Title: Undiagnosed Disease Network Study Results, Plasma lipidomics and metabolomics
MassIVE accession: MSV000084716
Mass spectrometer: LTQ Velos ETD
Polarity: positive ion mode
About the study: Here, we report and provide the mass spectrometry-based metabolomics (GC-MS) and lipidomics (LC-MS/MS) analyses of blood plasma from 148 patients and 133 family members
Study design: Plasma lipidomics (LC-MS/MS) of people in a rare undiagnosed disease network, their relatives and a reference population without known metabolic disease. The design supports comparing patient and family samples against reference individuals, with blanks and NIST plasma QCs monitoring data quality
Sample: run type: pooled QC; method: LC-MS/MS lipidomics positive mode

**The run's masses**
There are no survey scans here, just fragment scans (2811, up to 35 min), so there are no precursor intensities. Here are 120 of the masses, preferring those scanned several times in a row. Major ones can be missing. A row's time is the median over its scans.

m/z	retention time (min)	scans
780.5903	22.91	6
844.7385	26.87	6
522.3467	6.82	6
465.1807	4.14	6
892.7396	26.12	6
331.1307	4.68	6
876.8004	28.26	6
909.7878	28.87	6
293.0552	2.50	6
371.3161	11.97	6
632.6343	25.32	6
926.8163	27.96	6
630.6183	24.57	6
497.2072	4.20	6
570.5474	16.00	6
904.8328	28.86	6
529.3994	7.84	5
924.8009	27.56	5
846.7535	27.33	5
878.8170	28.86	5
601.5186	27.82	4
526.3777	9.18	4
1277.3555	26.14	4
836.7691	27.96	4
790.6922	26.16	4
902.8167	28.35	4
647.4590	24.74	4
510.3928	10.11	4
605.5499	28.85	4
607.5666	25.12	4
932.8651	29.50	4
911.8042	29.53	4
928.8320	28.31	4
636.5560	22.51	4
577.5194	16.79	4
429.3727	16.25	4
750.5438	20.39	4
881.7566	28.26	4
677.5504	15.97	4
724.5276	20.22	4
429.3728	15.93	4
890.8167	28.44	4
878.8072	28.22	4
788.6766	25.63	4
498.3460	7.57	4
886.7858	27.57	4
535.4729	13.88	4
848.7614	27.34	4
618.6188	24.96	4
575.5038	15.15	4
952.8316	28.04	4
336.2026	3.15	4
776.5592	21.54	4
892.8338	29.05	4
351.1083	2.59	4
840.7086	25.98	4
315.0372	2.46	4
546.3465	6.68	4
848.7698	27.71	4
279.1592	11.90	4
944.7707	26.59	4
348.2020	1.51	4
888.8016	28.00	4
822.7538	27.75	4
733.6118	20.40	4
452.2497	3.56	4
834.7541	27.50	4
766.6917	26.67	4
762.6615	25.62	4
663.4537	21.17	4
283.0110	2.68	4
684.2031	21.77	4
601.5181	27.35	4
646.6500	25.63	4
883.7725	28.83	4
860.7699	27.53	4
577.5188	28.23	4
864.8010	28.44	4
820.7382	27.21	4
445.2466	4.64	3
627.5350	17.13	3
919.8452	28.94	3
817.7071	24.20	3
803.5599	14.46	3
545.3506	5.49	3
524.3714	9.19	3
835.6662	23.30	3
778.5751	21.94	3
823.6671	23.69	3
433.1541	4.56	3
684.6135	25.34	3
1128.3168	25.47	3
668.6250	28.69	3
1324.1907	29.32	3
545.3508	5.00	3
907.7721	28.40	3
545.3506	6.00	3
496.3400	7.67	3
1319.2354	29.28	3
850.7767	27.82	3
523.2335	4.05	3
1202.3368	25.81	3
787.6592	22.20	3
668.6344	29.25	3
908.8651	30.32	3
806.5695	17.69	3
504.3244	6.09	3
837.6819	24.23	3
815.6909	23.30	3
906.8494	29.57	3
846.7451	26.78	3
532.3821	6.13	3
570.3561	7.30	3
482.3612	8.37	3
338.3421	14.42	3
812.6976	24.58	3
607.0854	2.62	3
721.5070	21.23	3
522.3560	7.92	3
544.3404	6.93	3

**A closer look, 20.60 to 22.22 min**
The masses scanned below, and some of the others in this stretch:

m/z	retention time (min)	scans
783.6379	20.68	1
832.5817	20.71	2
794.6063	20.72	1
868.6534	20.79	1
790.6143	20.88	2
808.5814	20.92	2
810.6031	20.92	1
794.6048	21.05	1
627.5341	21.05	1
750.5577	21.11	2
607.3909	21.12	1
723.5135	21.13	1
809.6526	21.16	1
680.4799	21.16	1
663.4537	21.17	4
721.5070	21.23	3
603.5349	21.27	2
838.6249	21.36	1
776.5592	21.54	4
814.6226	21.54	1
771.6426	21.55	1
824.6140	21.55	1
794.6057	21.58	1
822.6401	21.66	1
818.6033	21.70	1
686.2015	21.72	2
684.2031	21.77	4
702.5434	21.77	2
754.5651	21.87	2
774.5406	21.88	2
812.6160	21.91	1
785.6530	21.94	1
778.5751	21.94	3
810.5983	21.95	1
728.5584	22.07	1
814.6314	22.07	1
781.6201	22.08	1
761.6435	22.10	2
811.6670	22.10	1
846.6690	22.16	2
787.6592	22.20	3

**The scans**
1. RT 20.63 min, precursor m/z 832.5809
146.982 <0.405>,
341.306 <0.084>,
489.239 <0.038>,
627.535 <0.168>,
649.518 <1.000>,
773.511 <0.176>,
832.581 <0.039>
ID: Tentatively the lipid PC 38:4 (C46H84NO8P, [M+Na]+).
Annotated peaks:
m/z 832.581 precursor
m/z 773.511 C43H75NaO8P+ (loss of C3H9N)
m/z 341.306 C21H41O3+
m/z 146.982 C2H5NaO4P+

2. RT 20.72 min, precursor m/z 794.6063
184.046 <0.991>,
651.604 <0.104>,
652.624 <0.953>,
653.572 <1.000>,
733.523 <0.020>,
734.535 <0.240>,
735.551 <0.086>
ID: Tentative composition C46H85NO7P+. A better scan would help confirm this.

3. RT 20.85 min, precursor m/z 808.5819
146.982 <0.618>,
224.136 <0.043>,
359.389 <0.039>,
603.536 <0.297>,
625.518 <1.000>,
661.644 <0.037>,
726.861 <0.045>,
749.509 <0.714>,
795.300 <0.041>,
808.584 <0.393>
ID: Tentative composition C44H84NNaO8P+. Likely class: Glycerophospholipids.
Annotated peaks:
m/z 808.584 precursor
m/z 749.509 C41H75NaO8P+ (loss of C3H9N)
m/z 603.536 C39H71O4+
m/z 146.982 C2H5NaO4P+

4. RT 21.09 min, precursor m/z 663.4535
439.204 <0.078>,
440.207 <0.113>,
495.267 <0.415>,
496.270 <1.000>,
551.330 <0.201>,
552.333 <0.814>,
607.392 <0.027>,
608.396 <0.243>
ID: Likely Tris(2,4-di-tert-butylphenyl)phosphate, CC(C)(C)c1ccc(OP(=O)(Oc2ccc(C(C)(C)C)cc2C(C)(C)C)Oc2ccc(C(C)(C)C)cc2C(C)(C)C)c(C(C)(C)C)c1 (C42H63O4P, [M+H]+).

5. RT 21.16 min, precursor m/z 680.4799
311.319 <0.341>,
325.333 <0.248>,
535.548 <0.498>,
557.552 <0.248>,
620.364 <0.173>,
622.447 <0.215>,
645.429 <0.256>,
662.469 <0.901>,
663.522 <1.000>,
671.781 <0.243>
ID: Tentative composition C42H67NO4P+. This ion alone may not settle the call.

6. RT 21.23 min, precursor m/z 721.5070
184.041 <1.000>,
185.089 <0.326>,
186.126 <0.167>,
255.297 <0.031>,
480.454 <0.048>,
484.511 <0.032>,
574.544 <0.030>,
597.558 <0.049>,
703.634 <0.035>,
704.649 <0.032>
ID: Tentative composition C38H73O12+. A better scan would help confirm this.

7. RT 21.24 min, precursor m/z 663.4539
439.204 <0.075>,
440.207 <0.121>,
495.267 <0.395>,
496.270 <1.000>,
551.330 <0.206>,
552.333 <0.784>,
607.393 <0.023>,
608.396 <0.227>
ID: Likely Tris(2,4-di-tert-butylphenyl)phosphate, CC(C)(C)c1ccc(OP(=O)(Oc2ccc(C(C)(C)C)cc2C(C)(C)C)Oc2ccc(C(C)(C)C)cc2C(C)(C)C)c(C(C)(C)C)c1 (C42H63O4P, [M+H]+).

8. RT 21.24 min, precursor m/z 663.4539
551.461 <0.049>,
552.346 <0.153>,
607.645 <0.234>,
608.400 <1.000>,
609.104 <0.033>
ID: Likely Tris(2,4-di-tert-butylphenyl)phosphate, CC(C)(C)c1ccc(OP(=O)(Oc2ccc(C(C)(C)C)cc2C(C)(C)C)Oc2ccc(C(C)(C)C)cc2C(C)(C)C)c(C(C)(C)C)c1 (C42H63O4P, [M+H]+). Likely class: Organic phosphoric acids and derivatives. A better scan would help confirm this.
Structure candidates for C42H63O4P [M+H]+, most likely first:
Tris(2,4-di-tert-butylphenyl)phosphate, CC(C)(C)c1ccc(OP(=O)(Oc2ccc(C(C)(C)C)cc2C(C)(C)C)Oc2ccc(C(C)(C)C)cc2C(C)(C)C)c(C(C)(C)C)c1, p=78%
something else, p=22%
Annotated peaks:
m/z 608.400 C38H57O4P+•
m/z 551.461 C41H59+

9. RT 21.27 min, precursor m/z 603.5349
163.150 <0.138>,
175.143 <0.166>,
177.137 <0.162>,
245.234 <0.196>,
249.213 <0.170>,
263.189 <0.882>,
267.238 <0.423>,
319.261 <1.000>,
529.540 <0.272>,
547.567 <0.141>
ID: Tentative composition C39H71O4+. A better scan would help confirm this.

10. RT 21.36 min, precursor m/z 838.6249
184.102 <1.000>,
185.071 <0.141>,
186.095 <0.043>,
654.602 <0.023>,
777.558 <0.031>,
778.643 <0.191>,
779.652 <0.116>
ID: Tentative composition C48H87NO8P+. What was isolated is the M+2 isotope of that ion.

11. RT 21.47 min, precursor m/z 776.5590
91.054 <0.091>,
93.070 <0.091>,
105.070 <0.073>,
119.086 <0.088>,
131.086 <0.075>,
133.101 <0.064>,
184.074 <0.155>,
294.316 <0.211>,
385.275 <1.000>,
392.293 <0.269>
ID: The ion is C45H79NO7P+. Likely class: Glycerophospholipids.
Annotated peaks:
m/z 392.293 C20H43NO4P+
m/z 385.275 C25H37O3+
m/z 294.316 C20H40N+
m/z 184.074 C5H15NO4P+
m/z 133.101 C10H13+
m/z 131.086 C10H11+
m/z 119.086 C9H11+
m/z 105.070 C8H9+
m/z 93.070 C7H9+
m/z 91.054 C7H7+

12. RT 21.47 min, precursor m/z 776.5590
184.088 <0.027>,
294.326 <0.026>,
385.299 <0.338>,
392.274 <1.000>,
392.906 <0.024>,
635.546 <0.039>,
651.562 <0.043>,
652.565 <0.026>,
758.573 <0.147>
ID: Tentative composition C45H79NO7P+. A better scan would help confirm this.

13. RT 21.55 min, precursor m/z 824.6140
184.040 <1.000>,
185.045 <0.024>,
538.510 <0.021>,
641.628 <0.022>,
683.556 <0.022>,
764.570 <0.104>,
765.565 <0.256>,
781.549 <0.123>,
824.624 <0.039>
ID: Tentative composition C47H87NO8P+. A better scan would help confirm this.
Annotated peaks:
m/z 824.624 precursor
m/z 765.565 C44H80NO7P+•
m/z 764.570 C45H81O7P+•
m/z 184.040 C11H6NO2+

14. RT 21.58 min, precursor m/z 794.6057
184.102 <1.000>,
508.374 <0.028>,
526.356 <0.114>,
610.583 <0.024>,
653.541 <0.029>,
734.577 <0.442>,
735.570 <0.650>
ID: The ion is C46H85NO7P+. A better scan would help confirm this.

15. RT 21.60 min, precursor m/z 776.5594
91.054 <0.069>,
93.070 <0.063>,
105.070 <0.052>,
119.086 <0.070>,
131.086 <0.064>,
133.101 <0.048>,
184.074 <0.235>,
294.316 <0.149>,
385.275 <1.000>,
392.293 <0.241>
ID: The ion is C45H79NO7P+. Likely class: Glycerophospholipids.
Annotated peaks:
m/z 392.293 C20H43NO4P+
m/z 385.275 C25H37O3+
m/z 294.316 C20H40N+
m/z 184.074 C5H15NO4P+
m/z 133.101 C10H13+
m/z 131.086 C10H11+
m/z 119.086 C9H11+
m/z 105.070 C8H9+
m/z 93.070 C7H9+
m/z 91.054 C7H7+

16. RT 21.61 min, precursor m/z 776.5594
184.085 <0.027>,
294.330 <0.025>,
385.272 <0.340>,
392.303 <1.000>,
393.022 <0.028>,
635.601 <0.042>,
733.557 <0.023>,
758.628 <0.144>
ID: Tentative composition C45H79NO7P+.

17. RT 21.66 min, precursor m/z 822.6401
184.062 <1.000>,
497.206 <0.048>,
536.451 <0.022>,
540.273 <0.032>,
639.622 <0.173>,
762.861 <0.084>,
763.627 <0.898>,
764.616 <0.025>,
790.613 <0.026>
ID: Tentative composition C48H89NO7P+. A better scan would help confirm this.
Annotated peaks:
m/z 763.627 C46H86NO5P+•

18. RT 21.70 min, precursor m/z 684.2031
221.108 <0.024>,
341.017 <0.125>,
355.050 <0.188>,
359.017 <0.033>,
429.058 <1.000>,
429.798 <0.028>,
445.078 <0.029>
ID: Likely siloxane background ion. A better scan would help confirm this.

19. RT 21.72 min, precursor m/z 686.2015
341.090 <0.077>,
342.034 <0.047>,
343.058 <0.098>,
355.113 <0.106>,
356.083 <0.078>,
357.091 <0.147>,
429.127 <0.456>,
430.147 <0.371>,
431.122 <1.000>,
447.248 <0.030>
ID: Likely siloxane background ion. A better scan would help confirm this.

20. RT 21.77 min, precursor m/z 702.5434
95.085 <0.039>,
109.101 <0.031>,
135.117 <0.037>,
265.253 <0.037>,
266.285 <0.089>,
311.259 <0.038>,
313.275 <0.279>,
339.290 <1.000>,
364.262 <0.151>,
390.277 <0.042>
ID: C39H77NO7P+; most likely C39H76NO7P as [M+H]+. No structure assigned. Likely class: Glycerophospholipids.
Annotated peaks:
m/z 390.277 C20H41NO4P+
m/z 364.262 C18H39NO4P+
m/z 339.290 C21H39O3+
m/z 313.275 C19H37O3+
m/z 266.285 C18H36N+

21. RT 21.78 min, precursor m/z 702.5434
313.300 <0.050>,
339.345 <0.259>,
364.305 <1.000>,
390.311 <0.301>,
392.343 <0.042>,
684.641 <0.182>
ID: Tentative composition C39H77NO7P+. A better scan would help confirm this.

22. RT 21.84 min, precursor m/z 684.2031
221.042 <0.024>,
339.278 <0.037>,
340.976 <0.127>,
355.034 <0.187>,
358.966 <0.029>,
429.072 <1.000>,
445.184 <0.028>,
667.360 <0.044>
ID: Likely siloxane background ion. A better scan would help confirm this.

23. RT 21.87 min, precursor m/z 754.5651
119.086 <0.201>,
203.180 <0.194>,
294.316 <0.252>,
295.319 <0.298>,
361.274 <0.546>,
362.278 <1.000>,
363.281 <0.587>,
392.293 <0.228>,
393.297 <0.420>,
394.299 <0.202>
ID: Low-mass fragments fit 119.086 C9H11+. Formula: undetermined. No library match.

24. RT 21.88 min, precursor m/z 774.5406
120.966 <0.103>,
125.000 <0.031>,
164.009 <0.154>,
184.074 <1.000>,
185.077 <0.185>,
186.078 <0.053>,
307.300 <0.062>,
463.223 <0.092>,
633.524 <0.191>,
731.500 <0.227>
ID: Tentative composition C43H78NNaO7P+. Likely class: Glycerophospholipids. A better scan would help confirm this.
Annotated peaks:
m/z 731.500 C41H73NaO7P+ (loss of C2H5N)
m/z 463.223 C23H37NaO6P+
m/z 307.300 C21H39O+
m/z 164.009 C2H8NNaO4P+

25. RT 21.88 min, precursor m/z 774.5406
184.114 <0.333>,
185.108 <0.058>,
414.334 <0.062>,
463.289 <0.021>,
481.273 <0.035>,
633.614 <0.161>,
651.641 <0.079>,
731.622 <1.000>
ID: Tentative composition C43H78NNaO7P+. A better scan would help confirm this. Much of the strong signal is not assigned to this ion.

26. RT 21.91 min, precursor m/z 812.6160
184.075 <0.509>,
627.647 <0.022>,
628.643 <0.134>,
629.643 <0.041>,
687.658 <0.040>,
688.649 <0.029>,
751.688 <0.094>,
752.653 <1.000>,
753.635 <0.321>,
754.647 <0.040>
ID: Tentative composition C46H87NO8P+. Much of the strong signal is not assigned to this ion.

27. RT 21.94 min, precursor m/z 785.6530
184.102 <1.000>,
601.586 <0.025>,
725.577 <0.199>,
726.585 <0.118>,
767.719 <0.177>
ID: Likely the lipid SM 40:2;O2 (C45H89N2O6P, [M+H]+). A better scan would help confirm this.

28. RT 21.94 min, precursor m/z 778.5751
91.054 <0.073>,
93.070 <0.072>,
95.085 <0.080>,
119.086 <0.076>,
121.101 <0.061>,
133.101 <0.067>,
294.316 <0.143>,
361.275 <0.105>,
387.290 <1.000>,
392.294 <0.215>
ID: The ion is C45H81NO7P+. Likely class: Glycerophospholipids.
Annotated peaks:
m/z 392.294 C20H43NO4P+
m/z 387.290 C25H39O3+
m/z 361.275 C23H37O3+
m/z 294.316 C20H40N+
m/z 133.101 C10H13+
m/z 121.101 C9H13+
m/z 119.086 C9H11+
m/z 95.085 C7H11+
m/z 93.070 C7H9+
m/z 91.054 C7H7+

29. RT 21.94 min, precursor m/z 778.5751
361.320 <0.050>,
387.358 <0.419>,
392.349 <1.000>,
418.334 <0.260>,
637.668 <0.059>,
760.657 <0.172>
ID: The ion is C45H81NO7P+. A better scan would help confirm this.

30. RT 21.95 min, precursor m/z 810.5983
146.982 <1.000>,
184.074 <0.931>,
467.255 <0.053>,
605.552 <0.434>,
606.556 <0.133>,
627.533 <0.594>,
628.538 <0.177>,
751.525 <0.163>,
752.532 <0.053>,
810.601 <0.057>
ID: The ion is C44H86NNaO8P+. A better scan would help confirm this.
Annotated peaks:
m/z 810.601 precursor
m/z 751.525 C41H77NaO8P+ (loss of C3H9N)
m/z 605.552 C39H73O4+
m/z 467.255 C23H41NaO6P+
m/z 146.982 C2H5NaO4P+

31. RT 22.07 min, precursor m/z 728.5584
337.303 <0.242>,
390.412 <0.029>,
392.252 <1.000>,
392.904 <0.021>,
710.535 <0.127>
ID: Tentative composition C41H79NO7P+. A better scan would help confirm this.

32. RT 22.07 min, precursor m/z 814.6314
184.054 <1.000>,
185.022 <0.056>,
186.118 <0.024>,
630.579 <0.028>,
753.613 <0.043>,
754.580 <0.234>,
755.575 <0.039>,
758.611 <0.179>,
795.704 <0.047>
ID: The ion is C46H89NO8P+. A better scan would help confirm this. Much of the strong signal is not assigned to this ion.

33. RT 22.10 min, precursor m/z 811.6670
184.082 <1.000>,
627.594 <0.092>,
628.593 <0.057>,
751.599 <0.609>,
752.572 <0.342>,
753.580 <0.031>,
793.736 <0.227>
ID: Tentative composition C47H92N2O6P+. A better scan would help confirm this.

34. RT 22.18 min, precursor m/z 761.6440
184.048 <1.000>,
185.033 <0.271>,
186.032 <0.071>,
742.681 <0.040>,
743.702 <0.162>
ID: Tentative composition C43H88N2O6P+. What was isolated is the M+2 isotope of that ion.

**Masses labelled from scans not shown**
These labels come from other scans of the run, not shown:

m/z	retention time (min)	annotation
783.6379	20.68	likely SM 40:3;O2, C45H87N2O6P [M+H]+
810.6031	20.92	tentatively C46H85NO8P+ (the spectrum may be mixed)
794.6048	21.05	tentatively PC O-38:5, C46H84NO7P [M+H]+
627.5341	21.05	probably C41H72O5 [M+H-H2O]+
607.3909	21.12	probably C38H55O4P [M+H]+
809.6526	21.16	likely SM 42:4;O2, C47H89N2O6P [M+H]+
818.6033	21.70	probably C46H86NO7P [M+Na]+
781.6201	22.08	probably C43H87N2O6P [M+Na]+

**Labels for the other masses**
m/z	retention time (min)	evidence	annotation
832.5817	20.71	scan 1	tentatively PC 38:4, C46H84NO8P [M+Na]+
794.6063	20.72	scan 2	tentatively C46H85NO7P+
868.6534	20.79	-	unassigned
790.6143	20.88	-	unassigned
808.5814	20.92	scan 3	tentatively C44H84NNaO8P+
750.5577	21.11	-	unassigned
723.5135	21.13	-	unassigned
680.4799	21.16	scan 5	tentatively C42H67NO4P+
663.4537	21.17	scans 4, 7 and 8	likely Tris(2,4-di-tert-butylphenyl)phosphate, C42H63O4P [M+H]+, usually a lab contaminant
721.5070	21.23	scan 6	tentatively C38H73O12+
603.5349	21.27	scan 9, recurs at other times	tentatively C39H71O4+ (perhaps background, or a peak's tail)
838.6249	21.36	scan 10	perhaps an isotope peak of C48H87NO8P+
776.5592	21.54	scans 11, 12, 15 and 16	C45H79NO7P+
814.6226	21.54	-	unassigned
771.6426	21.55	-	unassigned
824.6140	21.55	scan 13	tentatively C47H87NO8P+
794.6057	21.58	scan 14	probably C46H85NO7P+
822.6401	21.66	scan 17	tentatively C48H89NO7P+
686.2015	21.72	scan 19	probably a siloxane background ion
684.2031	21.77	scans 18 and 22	probably a siloxane background ion
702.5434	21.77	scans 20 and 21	probably C39H76NO7P [M+H]+
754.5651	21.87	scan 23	unassigned
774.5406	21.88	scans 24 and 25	tentatively C43H78NNaO7P+
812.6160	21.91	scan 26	tentatively C46H87NO8P+ (the spectrum may be mixed)
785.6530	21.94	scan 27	likely SM 40:2;O2, C45H89N2O6P [M+H]+
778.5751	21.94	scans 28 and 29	C45H81NO7P+
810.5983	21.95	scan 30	probably C44H86NNaO8P+
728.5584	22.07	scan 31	tentatively C41H79NO7P+
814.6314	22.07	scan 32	probably C46H89NO8P+ (the spectrum may be mixed)
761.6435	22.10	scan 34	perhaps an isotope peak of C43H88N2O6P+
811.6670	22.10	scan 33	tentatively C47H92N2O6P+
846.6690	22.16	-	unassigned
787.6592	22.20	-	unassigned